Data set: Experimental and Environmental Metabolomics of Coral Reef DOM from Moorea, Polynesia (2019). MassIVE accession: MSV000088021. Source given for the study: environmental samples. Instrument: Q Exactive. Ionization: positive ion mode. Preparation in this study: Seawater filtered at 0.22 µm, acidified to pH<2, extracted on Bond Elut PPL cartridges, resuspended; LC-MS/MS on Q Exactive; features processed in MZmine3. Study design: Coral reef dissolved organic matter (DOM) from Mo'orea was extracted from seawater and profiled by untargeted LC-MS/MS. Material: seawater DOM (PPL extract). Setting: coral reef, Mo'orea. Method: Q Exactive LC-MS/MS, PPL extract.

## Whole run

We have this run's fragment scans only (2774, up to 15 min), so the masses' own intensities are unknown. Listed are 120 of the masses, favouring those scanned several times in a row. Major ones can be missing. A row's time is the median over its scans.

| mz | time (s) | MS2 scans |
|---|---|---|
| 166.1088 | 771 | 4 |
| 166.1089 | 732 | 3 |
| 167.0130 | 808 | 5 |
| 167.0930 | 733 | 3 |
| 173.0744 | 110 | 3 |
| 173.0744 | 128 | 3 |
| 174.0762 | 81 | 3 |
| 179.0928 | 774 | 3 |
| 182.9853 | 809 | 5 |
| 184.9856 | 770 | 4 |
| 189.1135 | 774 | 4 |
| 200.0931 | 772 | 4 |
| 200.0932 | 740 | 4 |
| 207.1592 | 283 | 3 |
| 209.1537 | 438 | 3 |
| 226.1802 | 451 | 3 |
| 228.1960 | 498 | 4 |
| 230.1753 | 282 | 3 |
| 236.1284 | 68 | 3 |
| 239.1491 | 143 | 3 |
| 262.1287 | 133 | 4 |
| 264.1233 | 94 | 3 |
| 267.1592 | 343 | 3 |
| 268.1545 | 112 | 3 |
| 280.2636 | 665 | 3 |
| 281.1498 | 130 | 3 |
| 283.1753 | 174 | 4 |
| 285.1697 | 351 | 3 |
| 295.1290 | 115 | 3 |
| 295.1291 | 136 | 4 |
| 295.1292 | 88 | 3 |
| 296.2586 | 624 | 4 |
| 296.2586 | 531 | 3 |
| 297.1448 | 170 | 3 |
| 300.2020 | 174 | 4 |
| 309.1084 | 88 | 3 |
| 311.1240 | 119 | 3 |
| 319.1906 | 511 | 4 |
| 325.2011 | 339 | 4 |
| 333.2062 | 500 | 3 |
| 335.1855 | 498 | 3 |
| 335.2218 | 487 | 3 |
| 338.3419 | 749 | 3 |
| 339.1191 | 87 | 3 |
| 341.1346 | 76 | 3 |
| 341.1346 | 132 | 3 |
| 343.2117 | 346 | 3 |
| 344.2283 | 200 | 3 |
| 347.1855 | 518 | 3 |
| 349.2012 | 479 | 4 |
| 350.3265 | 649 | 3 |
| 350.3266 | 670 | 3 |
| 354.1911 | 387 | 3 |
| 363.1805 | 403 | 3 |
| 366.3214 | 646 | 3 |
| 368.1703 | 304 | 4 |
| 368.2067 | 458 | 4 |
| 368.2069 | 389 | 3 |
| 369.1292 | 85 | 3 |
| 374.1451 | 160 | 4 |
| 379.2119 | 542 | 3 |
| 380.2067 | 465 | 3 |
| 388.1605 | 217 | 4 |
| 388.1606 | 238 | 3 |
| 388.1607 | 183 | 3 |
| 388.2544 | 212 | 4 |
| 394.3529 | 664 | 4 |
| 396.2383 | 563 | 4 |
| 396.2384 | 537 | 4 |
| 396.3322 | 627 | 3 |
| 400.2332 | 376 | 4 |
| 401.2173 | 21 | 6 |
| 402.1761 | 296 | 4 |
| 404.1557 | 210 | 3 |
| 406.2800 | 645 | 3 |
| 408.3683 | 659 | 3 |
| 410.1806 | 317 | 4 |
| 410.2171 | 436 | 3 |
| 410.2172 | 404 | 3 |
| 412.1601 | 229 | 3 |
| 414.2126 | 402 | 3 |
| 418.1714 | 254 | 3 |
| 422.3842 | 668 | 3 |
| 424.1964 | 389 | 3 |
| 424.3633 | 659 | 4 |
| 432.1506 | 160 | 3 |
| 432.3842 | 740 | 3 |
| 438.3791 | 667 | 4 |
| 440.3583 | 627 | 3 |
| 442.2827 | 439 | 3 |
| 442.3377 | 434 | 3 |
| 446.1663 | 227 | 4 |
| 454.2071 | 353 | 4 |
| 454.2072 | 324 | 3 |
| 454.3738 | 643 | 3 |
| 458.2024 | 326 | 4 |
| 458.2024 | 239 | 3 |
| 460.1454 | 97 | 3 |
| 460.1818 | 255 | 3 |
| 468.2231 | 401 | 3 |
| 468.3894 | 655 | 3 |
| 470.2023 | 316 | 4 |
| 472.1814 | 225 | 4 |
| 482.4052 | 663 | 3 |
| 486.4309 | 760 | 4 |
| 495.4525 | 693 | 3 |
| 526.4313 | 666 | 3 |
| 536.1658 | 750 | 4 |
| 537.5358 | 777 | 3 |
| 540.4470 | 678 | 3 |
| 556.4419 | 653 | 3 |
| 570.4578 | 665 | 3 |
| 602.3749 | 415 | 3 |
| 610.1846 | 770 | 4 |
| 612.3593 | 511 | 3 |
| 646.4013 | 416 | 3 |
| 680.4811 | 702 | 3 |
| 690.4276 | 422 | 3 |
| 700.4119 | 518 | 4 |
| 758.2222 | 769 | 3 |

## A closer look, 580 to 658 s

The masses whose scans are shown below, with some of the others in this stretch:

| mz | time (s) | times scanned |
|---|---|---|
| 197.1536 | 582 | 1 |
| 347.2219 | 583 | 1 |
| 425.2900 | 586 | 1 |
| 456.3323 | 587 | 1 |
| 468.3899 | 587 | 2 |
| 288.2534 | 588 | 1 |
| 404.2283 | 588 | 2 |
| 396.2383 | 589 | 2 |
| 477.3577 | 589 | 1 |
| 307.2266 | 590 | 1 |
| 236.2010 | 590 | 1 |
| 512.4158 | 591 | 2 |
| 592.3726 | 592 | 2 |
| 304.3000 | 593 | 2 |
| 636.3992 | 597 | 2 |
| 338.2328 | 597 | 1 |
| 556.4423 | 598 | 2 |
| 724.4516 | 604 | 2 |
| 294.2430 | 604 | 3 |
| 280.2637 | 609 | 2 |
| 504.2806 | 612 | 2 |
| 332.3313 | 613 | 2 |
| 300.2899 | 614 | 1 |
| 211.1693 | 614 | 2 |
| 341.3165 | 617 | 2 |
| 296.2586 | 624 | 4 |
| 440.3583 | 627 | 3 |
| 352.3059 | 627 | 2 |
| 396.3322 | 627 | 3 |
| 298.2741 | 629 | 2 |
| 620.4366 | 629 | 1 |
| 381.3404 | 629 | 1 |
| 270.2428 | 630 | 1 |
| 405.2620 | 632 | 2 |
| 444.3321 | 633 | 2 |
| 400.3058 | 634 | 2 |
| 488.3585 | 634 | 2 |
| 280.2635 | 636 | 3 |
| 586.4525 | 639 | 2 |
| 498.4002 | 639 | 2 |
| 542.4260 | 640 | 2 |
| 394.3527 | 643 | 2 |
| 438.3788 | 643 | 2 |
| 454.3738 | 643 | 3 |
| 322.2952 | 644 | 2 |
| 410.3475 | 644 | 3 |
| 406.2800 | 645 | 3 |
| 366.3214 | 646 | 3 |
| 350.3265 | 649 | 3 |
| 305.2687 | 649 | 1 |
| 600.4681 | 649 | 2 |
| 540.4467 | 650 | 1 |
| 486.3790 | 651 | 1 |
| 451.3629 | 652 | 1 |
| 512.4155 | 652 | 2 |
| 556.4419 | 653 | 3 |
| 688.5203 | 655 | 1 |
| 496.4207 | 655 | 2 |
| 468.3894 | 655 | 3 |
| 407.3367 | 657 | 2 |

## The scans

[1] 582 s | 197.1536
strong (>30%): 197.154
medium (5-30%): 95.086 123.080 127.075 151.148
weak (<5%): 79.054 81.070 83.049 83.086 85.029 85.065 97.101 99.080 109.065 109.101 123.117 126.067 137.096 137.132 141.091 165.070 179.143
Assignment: C12H21O2+; most likely C12H20O2 as [M+H]+. No structure assigned. Estimated probability 0.99.
Assigned peaks:
- m/z 79.054 C6H7+ loss of C6H14O2
- m/z 81.070 C6H9+ loss of C6H12O2
- m/z 83.049 C5H7O+ loss of C7H14O
- m/z 83.086 C6H11+ loss of C6H10O2
- m/z 85.029 C4H5O2+ loss of C8H16
- m/z 85.065 C5H9O+ loss of C7H12O
- m/z 95.086 C7H11+ loss of C5H10O2
- m/z 97.101 C7H13+ loss of C5H8O2
- m/z 99.080 C6H11O+ loss of C6H10O
- m/z 109.065 C7H9O+ loss of C5H12O
- m/z 109.101 C8H13+ loss of C4H8O2
- m/z 123.080 C8H11O+ loss of C4H10O
- m/z 123.117 C9H15+ loss of C3H6O2
- m/z 127.075 C7H11O2+ loss of C5H10
- m/z 137.096 C9H13O+ loss of C3H8O
- m/z 137.132 C10H17+ loss of C2H4O2
- m/z 141.091 C8H13O2+ loss of C4H8
- m/z 151.148 C11H19+ loss of CH2O2
- m/z 179.143 C12H19O+ loss of H2O
- m/z 197.154 precursor
Chance of each structure for C12H20O2 [M+H]+:
- 3,4,5-Trimethyl-5-pentyl-5H-furan-2-one, CCCCCC1(C)OC(=O)C(C)=C1C 9%
- 2-hexyl-2,5-dimethylfuran-3-one, CCCCCCC1(C)OC(C)=CC1=O 4%
- 4-hexyl-5,5-dimethylfuran-2-one, CCCCCCC1=CC(=O)OC1(C)C 3%
- none of these 84%

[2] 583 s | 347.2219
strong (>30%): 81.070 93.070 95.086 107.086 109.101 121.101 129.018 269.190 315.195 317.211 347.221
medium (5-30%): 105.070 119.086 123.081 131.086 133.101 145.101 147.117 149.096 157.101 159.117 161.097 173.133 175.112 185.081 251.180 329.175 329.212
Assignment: C21H31O4+; most likely C21H30O4 as [M+H]+. No structure assigned. Estimated probability 0.91.
Assigned peaks:
- m/z 81.070 C6H9+
- m/z 93.070 C7H9+
- m/z 95.086 C7H11+
- m/z 105.070 C8H9+
- m/z 107.086 C8H11+
- m/z 109.101 C8H13+
- m/z 119.086 C9H11+
- m/z 121.101 C9H13+
- m/z 123.081 C8H11O+
- m/z 129.018 C5H5O4+
- m/z 131.086 C10H11+
- m/z 133.101 C10H13+
- m/z 145.101 C11H13+
- m/z 147.117 C11H15+
- m/z 149.096 C10H13O+ loss of C11H18O3
- m/z 157.101 C12H13+ loss of C9H18O4
- m/z 159.117 C12H15+ loss of C9H16O4
- m/z 161.097 C11H13O+ loss of C10H18O3
- m/z 173.133 C13H17+ loss of C8H14O4
- m/z 175.112 C12H15O+ loss of C9H16O3
- m/z 185.081 C9H13O4+ loss of C12H18
- m/z 251.180 C19H23+
- m/z 269.190 C19H25O+ loss of C2H6O3
- m/z 315.195 C20H27O3+ loss of CH4O
- m/z 317.211 C20H29O3+ loss of CH2O
- m/z 329.212 C21H29O3+ loss of H2O
- m/z 347.221 precursor

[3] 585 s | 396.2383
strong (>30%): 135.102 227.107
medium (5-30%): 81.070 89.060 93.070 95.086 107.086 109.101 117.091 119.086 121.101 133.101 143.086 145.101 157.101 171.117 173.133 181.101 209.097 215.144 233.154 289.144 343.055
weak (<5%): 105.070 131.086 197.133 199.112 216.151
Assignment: C21H34NO6+; most likely C21H30O6 as [M+NH4]+. No structure assigned. Estimated probability 0.92.
Assigned peaks:
- m/z 81.070 C6H9+
- m/z 93.070 C7H9+
- m/z 95.086 C7H11+
- m/z 105.070 C8H9+
- m/z 107.086 C8H11+
- m/z 109.101 C8H13+
- m/z 117.091 C6H13O2+
- m/z 119.086 C9H11+
- m/z 121.101 C9H13+
- m/z 131.086 C10H11+
- m/z 133.101 C10H13+
- m/z 135.102 C6H15O3+
- m/z 143.086 C11H11+
- m/z 145.101 C11H13+
- m/z 157.101 C12H13+
- m/z 171.117 C13H15+
- m/z 173.133 C13H17+
- m/z 181.101 C14H13+
- m/z 197.133 C15H17+
- m/z 199.112 C14H15O+
- m/z 209.097 C15H13O+
- m/z 215.144 C15H19O+ loss of C6H15NO5
- m/z 233.154 C15H21O2+ loss of C6H13NO4

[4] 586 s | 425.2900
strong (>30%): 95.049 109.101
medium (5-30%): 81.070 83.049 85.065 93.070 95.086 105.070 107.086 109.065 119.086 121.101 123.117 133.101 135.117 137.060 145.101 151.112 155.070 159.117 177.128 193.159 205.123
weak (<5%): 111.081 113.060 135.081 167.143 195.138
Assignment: Ion formula C24H41O6+; adduct and structure open. Estimated probability 1.00.
Assigned peaks:
- m/z 81.070 C6H9+
- m/z 83.049 C5H7O+
- m/z 85.065 C5H9O+
- m/z 93.070 C7H9+
- m/z 95.049 C6H7O+
- m/z 95.086 C7H11+
- m/z 105.070 C8H9+
- m/z 107.086 C8H11+
- m/z 109.065 C7H9O+
- m/z 109.101 C8H13+
- m/z 111.081 C7H11O+
- m/z 113.060 C6H9O2+
- m/z 119.086 C9H11+
- m/z 121.101 C9H13+
- m/z 123.117 C9H15+
- m/z 133.101 C10H13+
- m/z 135.081 C9H11O+
- m/z 135.117 C10H15+
- m/z 137.060 C8H9O2+
- m/z 145.101 C11H13+
- m/z 151.112 C10H15O+
- m/z 155.070 C8H11O3+
- m/z 159.117 C12H15+
- m/z 167.143 C11H19O+
- m/z 177.128 C12H17O+
- m/z 193.159 C13H21O+
- m/z 195.138 C12H19O2+
- m/z 205.123 C13H17O2+

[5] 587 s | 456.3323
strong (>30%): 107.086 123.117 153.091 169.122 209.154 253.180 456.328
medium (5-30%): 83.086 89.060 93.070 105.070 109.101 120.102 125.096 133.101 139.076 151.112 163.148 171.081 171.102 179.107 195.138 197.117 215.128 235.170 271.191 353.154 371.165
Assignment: Candidate ion formulas, none certain: C25H46NO6+ 0.85. If C25H46NO6+: peaks explained: 271.191 C15H27O4+, 253.180 C15H25O3+, 235.170 C15H23O2+, 215.128 C11H19O4+, 209.154 C13H21O2+, 197.117 C11H17O3+, 195.138 C12H19O2+, 179.107 C11H15O2+, 171.102 C9H15O3+, 171.081 C12H11O+, 169.122 C10H17O2+, 163.148 C12H19+, 153.091 C9H13O2+, 151.112 C10H15O+, 139.076 C8H11O2+, 133.101 C10H13+, 125.096 C8H13O+, 123.117 C9H15+, 109.101 C8H13+, 107.086 C8H11+, 105.070 C8H9+, 93.070 C7H9+, 83.086 C6H11+.

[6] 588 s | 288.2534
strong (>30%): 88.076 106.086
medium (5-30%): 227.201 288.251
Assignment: Lauryl diethanolamide, CCCCCCCCCCCC(=O)N(CCO)CCO or a close isomer (C16H33NO3, [M+H]+). Estimated probability 0.99. Class: Fatty Acyls.
Assigned peaks:
- m/z 88.076 C4H10NO+
- m/z 106.086 C4H12NO2+ loss of C12H22O
- m/z 227.201 C14H27O2+ loss of C2H7NO
- m/z 288.251 precursor
Chance of each structure for C16H33NO3 [M+H]+:
- Lauryl diethanolamide, CCCCCCCCCCCC(=O)N(CCO)CCO 10%
- none of these 90%

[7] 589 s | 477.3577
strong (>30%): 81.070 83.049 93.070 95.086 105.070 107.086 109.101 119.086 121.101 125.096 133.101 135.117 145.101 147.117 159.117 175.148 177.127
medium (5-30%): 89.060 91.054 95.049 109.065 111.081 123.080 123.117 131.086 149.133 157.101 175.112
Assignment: C29H49O5+; most likely C29H48O5 as [M+H]+. No structure assigned. Estimated probability 0.87.
Assigned peaks:
- m/z 81.070 C6H9+
- m/z 83.049 C5H7O+
- m/z 91.054 C7H7+
- m/z 93.070 C7H9+
- m/z 95.049 C6H7O+
- m/z 95.086 C7H11+
- m/z 105.070 C8H9+
- m/z 107.086 C8H11+
- m/z 109.065 C7H9O+
- m/z 109.101 C8H13+
- m/z 111.081 C7H11O+
- m/z 119.086 C9H11+
- m/z 121.101 C9H13+
- m/z 123.080 C8H11O+
- m/z 123.117 C9H15+
- m/z 125.096 C8H13O+
- m/z 131.086 C10H11+
- m/z 133.101 C10H13+
- m/z 135.117 C10H15+
- m/z 145.101 C11H13+
- m/z 147.117 C11H15+
- m/z 149.133 C11H17+
- m/z 157.101 C12H13+
- m/z 159.117 C12H15+
- m/z 175.112 C12H15O+
- m/z 175.148 C13H19+
- m/z 177.127 C12H17O+

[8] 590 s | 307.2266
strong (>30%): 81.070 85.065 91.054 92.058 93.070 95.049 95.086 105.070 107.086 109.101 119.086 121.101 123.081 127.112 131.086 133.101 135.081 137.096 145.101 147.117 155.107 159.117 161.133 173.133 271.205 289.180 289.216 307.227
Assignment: C19H31O3+; most likely C19H30O3 as [M+H]+. No structure assigned. Estimated probability 0.83.
Assigned peaks:
- m/z 81.070 C6H9+
- m/z 85.065 C5H9O+
- m/z 91.054 C7H7+
- m/z 93.070 C7H9+
- m/z 95.049 C6H7O+
- m/z 95.086 C7H11+
- m/z 105.070 C8H9+
- m/z 107.086 C8H11+
- m/z 109.101 C8H13+ loss of C11H18O3
- m/z 119.086 C9H11+ loss of C10H20O3
- m/z 121.101 C9H13+ loss of C10H18O3
- m/z 123.081 C8H11O+ loss of C11H20O2
- m/z 127.112 C8H15O+ loss of C11H16O2
- m/z 131.086 C10H11+ loss of C9H20O3
- m/z 133.101 C10H13+ loss of C9H18O3
- m/z 135.081 C9H11O+ loss of C10H20O2
- m/z 137.096 C9H13O+ loss of C10H18O2
- m/z 145.101 C11H13+ loss of C8H18O3
- m/z 147.117 C11H15+ loss of C8H16O3
- m/z 155.107 C9H15O2+ loss of C10H16O
- m/z 159.117 C12H15+ loss of C7H16O3
- m/z 161.133 C12H17+ loss of C7H14O3
- m/z 173.133 C13H17+ loss of C6H14O3
- m/z 271.205 C19H27O+ loss of 2 H2O
- m/z 289.216 C19H29O2+ loss of H2O
- m/z 307.227 precursor
Chance of each structure for C19H30O3 [M+H]+:
- Xylarinorditerpene H, CC12CCOC1C1=CCC3C(C)(O)C(O)CCC3(C)C1CC2 4%
- Oxandrolone, CC12COC(=O)CC1CCC1C2CCC2(C)C1CCC2(C)O 4%
- 16-alpha-hydroxyandrosterone, CC12CCC3C(CCC4CC(O)CCC43C)C1CC(O)C2=O 3%
- none of these 89%

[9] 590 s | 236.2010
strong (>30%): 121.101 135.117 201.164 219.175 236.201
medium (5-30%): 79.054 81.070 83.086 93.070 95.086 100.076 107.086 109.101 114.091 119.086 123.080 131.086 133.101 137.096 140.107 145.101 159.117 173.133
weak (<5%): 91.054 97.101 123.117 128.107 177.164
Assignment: Ion formula C15H26NO+; adduct and structure open. Estimated probability 1.00.
Assigned peaks:
- m/z 79.054 C6H7+ loss of C9H19NO
- m/z 81.070 C6H9+ loss of C9H17NO
- m/z 83.086 C6H11+ loss of C9H15NO
- m/z 91.054 C7H7+ loss of C8H19NO
- m/z 93.070 C7H9+ loss of C8H17NO
- m/z 95.086 C7H11+ loss of C8H15NO
- m/z 97.101 C7H13+ loss of C8H13NO
- m/z 100.076 C5H10NO+ loss of C10H16
- m/z 107.086 C8H11+ loss of C7H15NO
- m/z 109.101 C8H13+ loss of C7H13NO
- m/z 114.091 C6H12NO+ loss of C9H14
- m/z 119.086 C9H11+ loss of C6H15NO
- m/z 121.101 C9H13+ loss of C6H13NO
- m/z 123.080 C8H11O+ loss of C7H15N
- m/z 123.117 C9H15+ loss of C6H11NO
- m/z 128.107 C7H14NO+ loss of C8H12
- m/z 133.101 C10H13+ loss of C5H13NO
- m/z 135.117 C10H15+ loss of C5H11NO
- m/z 137.096 C9H13O+ loss of C6H13N
- m/z 140.107 C8H14NO+ loss of C7H12
- m/z 159.117 C12H15+
- m/z 173.133 C13H17+
- m/z 177.164 C13H21+ loss of C2H5NO
- m/z 201.164 C15H21+ loss of H2O + NH3
- m/z 219.175 C15H23O+ loss of NH3
- m/z 236.201 precursor

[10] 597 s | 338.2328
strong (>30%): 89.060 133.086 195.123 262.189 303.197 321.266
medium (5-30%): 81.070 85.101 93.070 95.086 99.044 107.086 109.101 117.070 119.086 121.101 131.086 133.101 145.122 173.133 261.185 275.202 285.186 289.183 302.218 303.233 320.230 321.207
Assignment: Ion formula probably C19H32NO4+. Estimated probability 0.82.
Assigned peaks:
- m/z 81.070 C6H9+
- m/z 85.101 C6H13+
- m/z 93.070 C7H9+
- m/z 95.086 C7H11+
- m/z 99.044 C5H7O2+
- m/z 107.086 C8H11+
- m/z 109.101 C8H13+
- m/z 117.070 C9H9+
- m/z 119.086 C9H11+
- m/z 121.101 C9H13+
- m/z 131.086 C10H11+
- m/z 133.101 C10H13+
- m/z 145.122 C8H17O2+ loss of C11H15NO2
- m/z 173.133 C13H17+ loss of C6H15NO4
- m/z 261.185 C17H25O2+ loss of C2H7NO2
- m/z 285.186 C19H25O2+ loss of 2 H2O + NH3

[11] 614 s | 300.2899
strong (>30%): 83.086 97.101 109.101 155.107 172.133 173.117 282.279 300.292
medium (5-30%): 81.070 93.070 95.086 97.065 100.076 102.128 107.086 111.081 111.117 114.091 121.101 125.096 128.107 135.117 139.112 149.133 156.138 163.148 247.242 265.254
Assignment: Ion formula C18H38NO2+; adduct and structure open. Estimated probability 1.00.
Assigned peaks:
- m/z 81.070 C6H9+
- m/z 83.086 C6H11+
- m/z 93.070 C7H9+
- m/z 95.086 C7H11+
- m/z 97.065 C6H9O+
- m/z 97.101 C7H13+
- m/z 107.086 C8H11+
- m/z 109.101 C8H13+
- m/z 111.081 C7H11O+
- m/z 111.117 C8H15+ loss of C10H23NO2
- m/z 121.101 C9H13+
- m/z 125.096 C8H13O+
- m/z 135.117 C10H15+
- m/z 139.112 C9H15O+
- m/z 149.133 C11H17+
- m/z 155.107 C9H15O2+
- m/z 156.138 C9H18NO+ loss of C9H20O
- m/z 163.148 C12H19+
- m/z 172.133 C9H18NO2+ loss of C9H20
- m/z 247.242 C18H31+ loss of 2 H2O + NH3
- m/z 265.254 C18H33O+ loss of H2O + NH3
- m/z 282.279 C18H36NO+ loss of H2O
- m/z 300.292 precursor

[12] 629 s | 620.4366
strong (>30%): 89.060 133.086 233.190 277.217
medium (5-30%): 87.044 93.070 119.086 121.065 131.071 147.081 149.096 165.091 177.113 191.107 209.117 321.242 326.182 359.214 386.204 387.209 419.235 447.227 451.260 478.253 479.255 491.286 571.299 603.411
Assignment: C32H62NO10+; most likely C32H58O10 as [M+NH4]+. No structure assigned. Estimated probability 0.94.
Assigned peaks:
- m/z 87.044 C4H7O2+
- m/z 89.060 C4H9O2+
- m/z 93.070 C7H9+
- m/z 119.086 C9H11+
- m/z 121.065 C8H9O+
- m/z 131.071 C6H11O3+
- m/z 133.086 C6H13O3+
- m/z 147.081 C10H11O+
- m/z 149.096 C10H13O+
- m/z 165.091 C10H13O2+
- m/z 177.113 C8H17O4+
- m/z 191.107 C12H15O2+
- m/z 209.117 C12H17O3+
- m/z 233.190 C16H25O+
- m/z 277.217 C18H29O2+
- m/z 321.242 C20H33O3+
- m/z 326.182 C13H28NO8+
- m/z 491.286 C24H43O10+ loss of C8H19N
- m/z 603.411 C32H59O10+ loss of NH3
Chance of each structure for C32H58O10 [M+NH4]+:
- Igepal CA, CC(C)(C)CC(C)(C)c1ccc(OCCOCCOCCOCCOCCOCCOCCOCCOCCO)cc1 48%
- CCCCCCCCc1ccc(OCCOCCOCCOCCOCCOCCOCCOCCOCCO)cc1 10%
- none of these 42%

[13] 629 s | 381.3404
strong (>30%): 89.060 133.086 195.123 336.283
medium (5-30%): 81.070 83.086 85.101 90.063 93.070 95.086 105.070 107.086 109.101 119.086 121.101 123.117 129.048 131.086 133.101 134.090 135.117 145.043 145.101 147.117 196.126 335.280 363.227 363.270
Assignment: Ion formula probably C20H46NO5+. What was isolated is the M+1 isotope of that ion. Estimated probability 0.79.

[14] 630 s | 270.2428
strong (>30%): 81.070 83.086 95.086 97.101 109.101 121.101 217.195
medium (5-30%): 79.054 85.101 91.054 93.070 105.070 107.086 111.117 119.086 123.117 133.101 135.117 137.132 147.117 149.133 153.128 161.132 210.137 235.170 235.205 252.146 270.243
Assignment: Ion formula C16H32NO2+; adduct and structure open. Estimated probability 0.99.
Assigned peaks:
- m/z 79.054 C6H7+
- m/z 81.070 C6H9+ loss of C10H23NO2
- m/z 83.086 C6H11+ loss of C10H21NO2
- m/z 85.101 C6H13+ loss of C10H19NO2
- m/z 91.054 C7H7+
- m/z 93.070 C7H9+
- m/z 95.086 C7H11+ loss of C9H21NO2
- m/z 97.101 C7H13+ loss of C9H19NO2
- m/z 105.070 C8H9+
- m/z 107.086 C8H11+
- m/z 109.101 C8H13+ loss of C8H19NO2
- m/z 111.117 C8H15+ loss of C8H17NO2
- m/z 119.086 C9H11+
- m/z 121.101 C9H13+
- m/z 123.117 C9H15+ loss of C7H17NO2
- m/z 133.101 C10H13+
- m/z 135.117 C10H15+
- m/z 137.132 C10H17+ loss of C6H15NO2
- m/z 147.117 C11H15+
- m/z 153.128 C10H17O+ loss of C6H15NO
- m/z 217.195 C16H25+ loss of 2 H2O + NH3
- m/z 235.205 C16H27O+ loss of H2O + NH3
- m/z 270.243 precursor

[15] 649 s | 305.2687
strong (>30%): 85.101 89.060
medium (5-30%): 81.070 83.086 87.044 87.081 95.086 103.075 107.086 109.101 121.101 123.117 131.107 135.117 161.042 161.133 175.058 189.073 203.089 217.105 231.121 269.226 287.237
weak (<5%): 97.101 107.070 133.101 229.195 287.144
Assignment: C17H37O4+; most likely C17H36O4 as [M+H]+. No structure assigned. Estimated probability 0.94. Class: Organooxygen compounds.
Assigned peaks:
- m/z 81.070 C6H9+
- m/z 83.086 C6H11+
- m/z 85.101 C6H13+
- m/z 87.044 C4H7O2+
- m/z 87.081 C5H11O+
- m/z 95.086 C7H11+
- m/z 97.101 C7H13+
- m/z 103.075 C5H11O2+
- m/z 107.070 C4H11O3+ loss of C13H26O
- m/z 107.086 C8H11+
- m/z 109.101 C8H13+
- m/z 121.101 C9H13+
- m/z 123.117 C9H15+
- m/z 131.107 C7H15O2+ loss of C10H22O2
- m/z 133.101 C10H13+
- m/z 135.117 C10H15+
- m/z 161.133 C12H17+
Chance of each structure for C17H36O4 [M+H]+:
- CCCCCCCCCCOCCOCCOCC(C)O (in silico) 17%
- CCCCCCCCCCOCCOCCOCCCO (in silico) 3%
- none of these 80%

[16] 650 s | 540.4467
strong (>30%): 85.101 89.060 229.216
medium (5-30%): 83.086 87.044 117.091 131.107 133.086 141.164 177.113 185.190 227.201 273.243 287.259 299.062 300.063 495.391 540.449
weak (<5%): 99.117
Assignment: C28H62NO8+; most likely C28H58O8 as [M+NH4]+. No structure assigned. Estimated probability 0.95. Class: Organooxygen compounds.
Assigned peaks:
- m/z 83.086 C6H11+
- m/z 85.101 C6H13+
- m/z 87.044 C4H7O2+
- m/z 99.117 C7H15+
- m/z 117.091 C6H13O2+
- m/z 131.107 C7H15O2+
- m/z 141.164 C10H21+
- m/z 185.190 C12H25O+
- m/z 227.201 C14H27O2+
- m/z 229.216 C14H29O2+
- m/z 273.243 C16H33O3+
- m/z 287.259 C17H35O3+
- m/z 495.391 C26H55O8+ loss of C2H7N
- m/z 540.449 precursor

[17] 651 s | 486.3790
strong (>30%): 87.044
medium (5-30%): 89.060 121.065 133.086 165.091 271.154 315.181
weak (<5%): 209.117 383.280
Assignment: C27H52NO6+; most likely C27H48O6 as [M+NH4]+. No structure assigned. Estimated probability 0.95.
Assigned peaks:
- m/z 87.044 C4H7O2+
- m/z 121.065 C8H9O+
- m/z 165.091 C10H13O2+
- m/z 209.117 C12H17O3+
- m/z 271.154 C14H23O5+
- m/z 315.181 C16H27O6+ loss of C11H25N
- m/z 383.280 C22H39O5+ loss of C5H13NO

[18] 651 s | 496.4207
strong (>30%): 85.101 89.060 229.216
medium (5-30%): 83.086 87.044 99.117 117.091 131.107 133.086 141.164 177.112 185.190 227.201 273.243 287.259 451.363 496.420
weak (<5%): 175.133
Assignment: C26H58NO7+; most likely C26H54O7 as [M+NH4]+. No structure assigned. Estimated probability 0.97. Class: Organooxygen compounds.
Assigned peaks:
- m/z 83.086 C6H11+
- m/z 85.101 C6H13+
- m/z 87.044 C4H7O2+
- m/z 99.117 C7H15+
- m/z 117.091 C6H13O2+
- m/z 131.107 C7H15O2+
- m/z 141.164 C10H21+
- m/z 175.133 C9H19O3+
- m/z 185.190 C12H25O+
- m/z 227.201 C14H27O2+
- m/z 229.216 C14H29O2+
- m/z 451.363 C24H51O7+ loss of C2H7N
- m/z 496.420 precursor

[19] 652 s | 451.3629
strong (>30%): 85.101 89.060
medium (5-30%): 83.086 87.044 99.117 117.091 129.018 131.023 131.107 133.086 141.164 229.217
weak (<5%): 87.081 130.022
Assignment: C24H51O7+; most likely C24H50O7 as [M+H]+. No structure assigned. Estimated probability 0.96. Class: Organooxygen compounds.
Assigned peaks:
- m/z 83.086 C6H11+
- m/z 85.101 C6H13+
- m/z 87.044 C4H7O2+
- m/z 87.081 C5H11O+
- m/z 99.117 C7H15+
- m/z 117.091 C6H13O2+
- m/z 129.018 C5H5O4+
- m/z 131.107 C7H15O2+
- m/z 141.164 C10H21+
- m/z 229.217 C14H29O2+

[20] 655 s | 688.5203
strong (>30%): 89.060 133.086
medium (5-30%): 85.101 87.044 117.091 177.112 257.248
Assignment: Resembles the [M+NH4]+ spectrum of Polidocanol (CCCCCCCCCCCCOCCOCCOCCOCCOCCOCCOCCOCCOCCO, m/z 600.4681); the precursor differs by +C4H8O2. Likely C34H70O12, observed as [M+NH4]+. The scaffold is a hypothesis.
Assigned peaks:
- m/z 85.101 C6H13+
- m/z 87.044 C4H7O2+
- m/z 89.060 C4H9O2+
- m/z 117.091 C6H13O2+
- m/z 133.086 C6H13O3+
- m/z 177.112 C8H17O4+
- m/z 257.248 C16H33O2+

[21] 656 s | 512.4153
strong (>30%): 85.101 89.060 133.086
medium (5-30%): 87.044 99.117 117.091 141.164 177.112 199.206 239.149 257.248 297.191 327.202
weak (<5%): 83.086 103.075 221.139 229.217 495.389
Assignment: C26H58NO8+; most likely C26H54O8 as [M+NH4]+. No structure assigned. Estimated probability 0.97. Class: Organooxygen compounds.
Assigned peaks:
- m/z 83.086 C6H11+
- m/z 85.101 C6H13+
- m/z 87.044 C4H7O2+
- m/z 89.060 C4H9O2+
- m/z 99.117 C7H15+
- m/z 103.075 C5H11O2+
- m/z 117.091 C6H13O2+
- m/z 133.086 C6H13O3+
- m/z 141.164 C10H21+
- m/z 177.112 C8H17O4+
- m/z 199.206 C13H27O+
- m/z 221.139 C10H21O5+
- m/z 229.217 C14H29O2+
- m/z 239.149 C10H23O6+
- m/z 257.248 C16H33O2+
- m/z 297.191 C13H29O7+
- m/z 327.202 C14H31O8+ loss of C12H27N
- m/z 495.389 C26H55O8+ loss of NH3
Chance of each structure for C26H54O8 [M+NH4]+:
- CCCCCCCCCCOCC(C)OCC(C)OCCOCCOCCOCCOCCO (in silico) 19%
- Dodecylheptaglycol, CCCCCCCCCCCCOCCOCCOCCOCCOCCOCCOCCO 3%
- none of these 78%

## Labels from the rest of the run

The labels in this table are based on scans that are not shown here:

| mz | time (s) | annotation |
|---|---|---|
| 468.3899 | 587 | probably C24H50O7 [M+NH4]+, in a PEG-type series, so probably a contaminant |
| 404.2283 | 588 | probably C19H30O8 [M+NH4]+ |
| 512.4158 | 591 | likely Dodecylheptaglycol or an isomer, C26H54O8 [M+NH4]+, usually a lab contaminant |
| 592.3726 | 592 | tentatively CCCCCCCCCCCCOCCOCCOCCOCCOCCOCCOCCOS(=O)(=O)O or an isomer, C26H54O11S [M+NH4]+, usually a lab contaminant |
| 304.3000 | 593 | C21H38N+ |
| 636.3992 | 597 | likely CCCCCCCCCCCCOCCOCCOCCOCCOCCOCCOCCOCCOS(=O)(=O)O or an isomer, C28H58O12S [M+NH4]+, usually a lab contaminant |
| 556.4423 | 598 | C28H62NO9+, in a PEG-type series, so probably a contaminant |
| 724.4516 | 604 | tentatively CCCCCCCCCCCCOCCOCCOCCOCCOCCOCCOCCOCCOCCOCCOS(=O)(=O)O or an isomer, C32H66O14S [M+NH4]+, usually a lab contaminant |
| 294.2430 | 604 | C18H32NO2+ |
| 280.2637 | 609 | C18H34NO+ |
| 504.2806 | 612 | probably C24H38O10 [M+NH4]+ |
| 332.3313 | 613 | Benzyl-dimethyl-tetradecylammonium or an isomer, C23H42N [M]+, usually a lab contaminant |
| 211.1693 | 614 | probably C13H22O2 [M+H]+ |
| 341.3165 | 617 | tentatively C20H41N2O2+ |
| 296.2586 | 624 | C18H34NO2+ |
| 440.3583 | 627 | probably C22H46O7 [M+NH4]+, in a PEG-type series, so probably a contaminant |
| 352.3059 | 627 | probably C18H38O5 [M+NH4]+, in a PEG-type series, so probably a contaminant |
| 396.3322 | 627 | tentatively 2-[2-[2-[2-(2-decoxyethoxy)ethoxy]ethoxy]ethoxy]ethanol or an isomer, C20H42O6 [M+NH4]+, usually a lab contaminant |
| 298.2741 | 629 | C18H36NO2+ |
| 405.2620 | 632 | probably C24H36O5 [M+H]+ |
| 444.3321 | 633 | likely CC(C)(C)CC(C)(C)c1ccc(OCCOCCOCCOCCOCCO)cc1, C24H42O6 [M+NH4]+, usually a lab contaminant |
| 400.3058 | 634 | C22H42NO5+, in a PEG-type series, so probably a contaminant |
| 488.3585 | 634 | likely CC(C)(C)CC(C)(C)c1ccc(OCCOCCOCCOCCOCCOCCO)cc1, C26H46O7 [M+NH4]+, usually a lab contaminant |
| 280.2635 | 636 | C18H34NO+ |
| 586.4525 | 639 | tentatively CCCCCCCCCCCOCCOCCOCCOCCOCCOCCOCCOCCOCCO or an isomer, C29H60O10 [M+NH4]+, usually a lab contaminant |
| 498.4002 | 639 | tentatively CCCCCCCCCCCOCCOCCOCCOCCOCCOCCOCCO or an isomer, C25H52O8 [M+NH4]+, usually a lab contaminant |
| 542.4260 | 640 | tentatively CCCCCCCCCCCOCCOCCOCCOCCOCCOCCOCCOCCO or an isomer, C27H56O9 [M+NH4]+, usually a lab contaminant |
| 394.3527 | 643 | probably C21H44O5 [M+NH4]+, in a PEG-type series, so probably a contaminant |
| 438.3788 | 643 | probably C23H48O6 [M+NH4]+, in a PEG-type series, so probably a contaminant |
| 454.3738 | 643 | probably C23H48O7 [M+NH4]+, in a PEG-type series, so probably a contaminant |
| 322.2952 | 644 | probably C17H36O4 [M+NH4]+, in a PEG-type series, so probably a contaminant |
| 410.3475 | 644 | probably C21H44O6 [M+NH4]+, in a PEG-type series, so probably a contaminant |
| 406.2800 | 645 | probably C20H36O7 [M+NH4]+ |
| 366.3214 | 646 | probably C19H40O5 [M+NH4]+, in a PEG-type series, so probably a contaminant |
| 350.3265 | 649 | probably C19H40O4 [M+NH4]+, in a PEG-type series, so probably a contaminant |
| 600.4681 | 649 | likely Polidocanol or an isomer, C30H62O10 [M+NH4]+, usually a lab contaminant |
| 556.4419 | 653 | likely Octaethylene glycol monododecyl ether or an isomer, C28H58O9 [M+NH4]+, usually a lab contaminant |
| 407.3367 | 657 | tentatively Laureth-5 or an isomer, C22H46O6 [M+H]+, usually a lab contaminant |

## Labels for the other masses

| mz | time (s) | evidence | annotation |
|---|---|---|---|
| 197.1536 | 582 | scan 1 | probably C12H20O2 [M+H]+ |
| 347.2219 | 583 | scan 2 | probably C21H30O4 [M+H]+ |
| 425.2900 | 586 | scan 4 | C24H41O6+ |
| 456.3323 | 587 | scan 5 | not assigned |
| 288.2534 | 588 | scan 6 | Lauryl diethanolamide or an isomer, C16H33NO3 [M+H]+, usually a lab contaminant |
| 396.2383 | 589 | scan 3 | probably C21H30O6 [M+NH4]+ |
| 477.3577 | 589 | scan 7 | probably C29H48O5 [M+H]+ |
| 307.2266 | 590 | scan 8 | probably C19H30O3 [M+H]+ |
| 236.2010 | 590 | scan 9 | C15H26NO+ |
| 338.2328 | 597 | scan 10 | tentatively C19H32NO4+ |
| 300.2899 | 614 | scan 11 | C18H38NO2+ |
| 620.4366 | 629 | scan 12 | probably C32H58O10 [M+NH4]+ |
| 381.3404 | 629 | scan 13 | perhaps an isotope peak of C20H46NO5+ |
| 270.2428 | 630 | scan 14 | C16H32NO2+ |
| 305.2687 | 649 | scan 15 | probably C17H36O4 [M+H]+ |
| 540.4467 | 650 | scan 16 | probably C28H58O8 [M+NH4]+, in a PEG-type series, so probably a contaminant |
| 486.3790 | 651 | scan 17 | probably C27H48O6 [M+NH4]+ |
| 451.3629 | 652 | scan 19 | probably C24H50O7 [M+H]+ |
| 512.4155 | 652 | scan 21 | probably C26H54O8 [M+NH4]+, in a PEG-type series, so probably a contaminant |
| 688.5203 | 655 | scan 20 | probably C34H70O12 [M+NH4]+, in a PEG-type series, so probably a contaminant |
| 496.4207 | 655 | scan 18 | probably C26H54O7 [M+NH4]+, in a PEG-type series, so probably a contaminant |
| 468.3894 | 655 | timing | probably [M+NH4]+ of the molecule that gives 451.3629 (C24H50O7) |

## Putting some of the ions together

- At 652 s, 2 masses probably come from one molecule, C24H50O7: 451.3629 [M+H]+ and 468.3894 [M+NH4]+.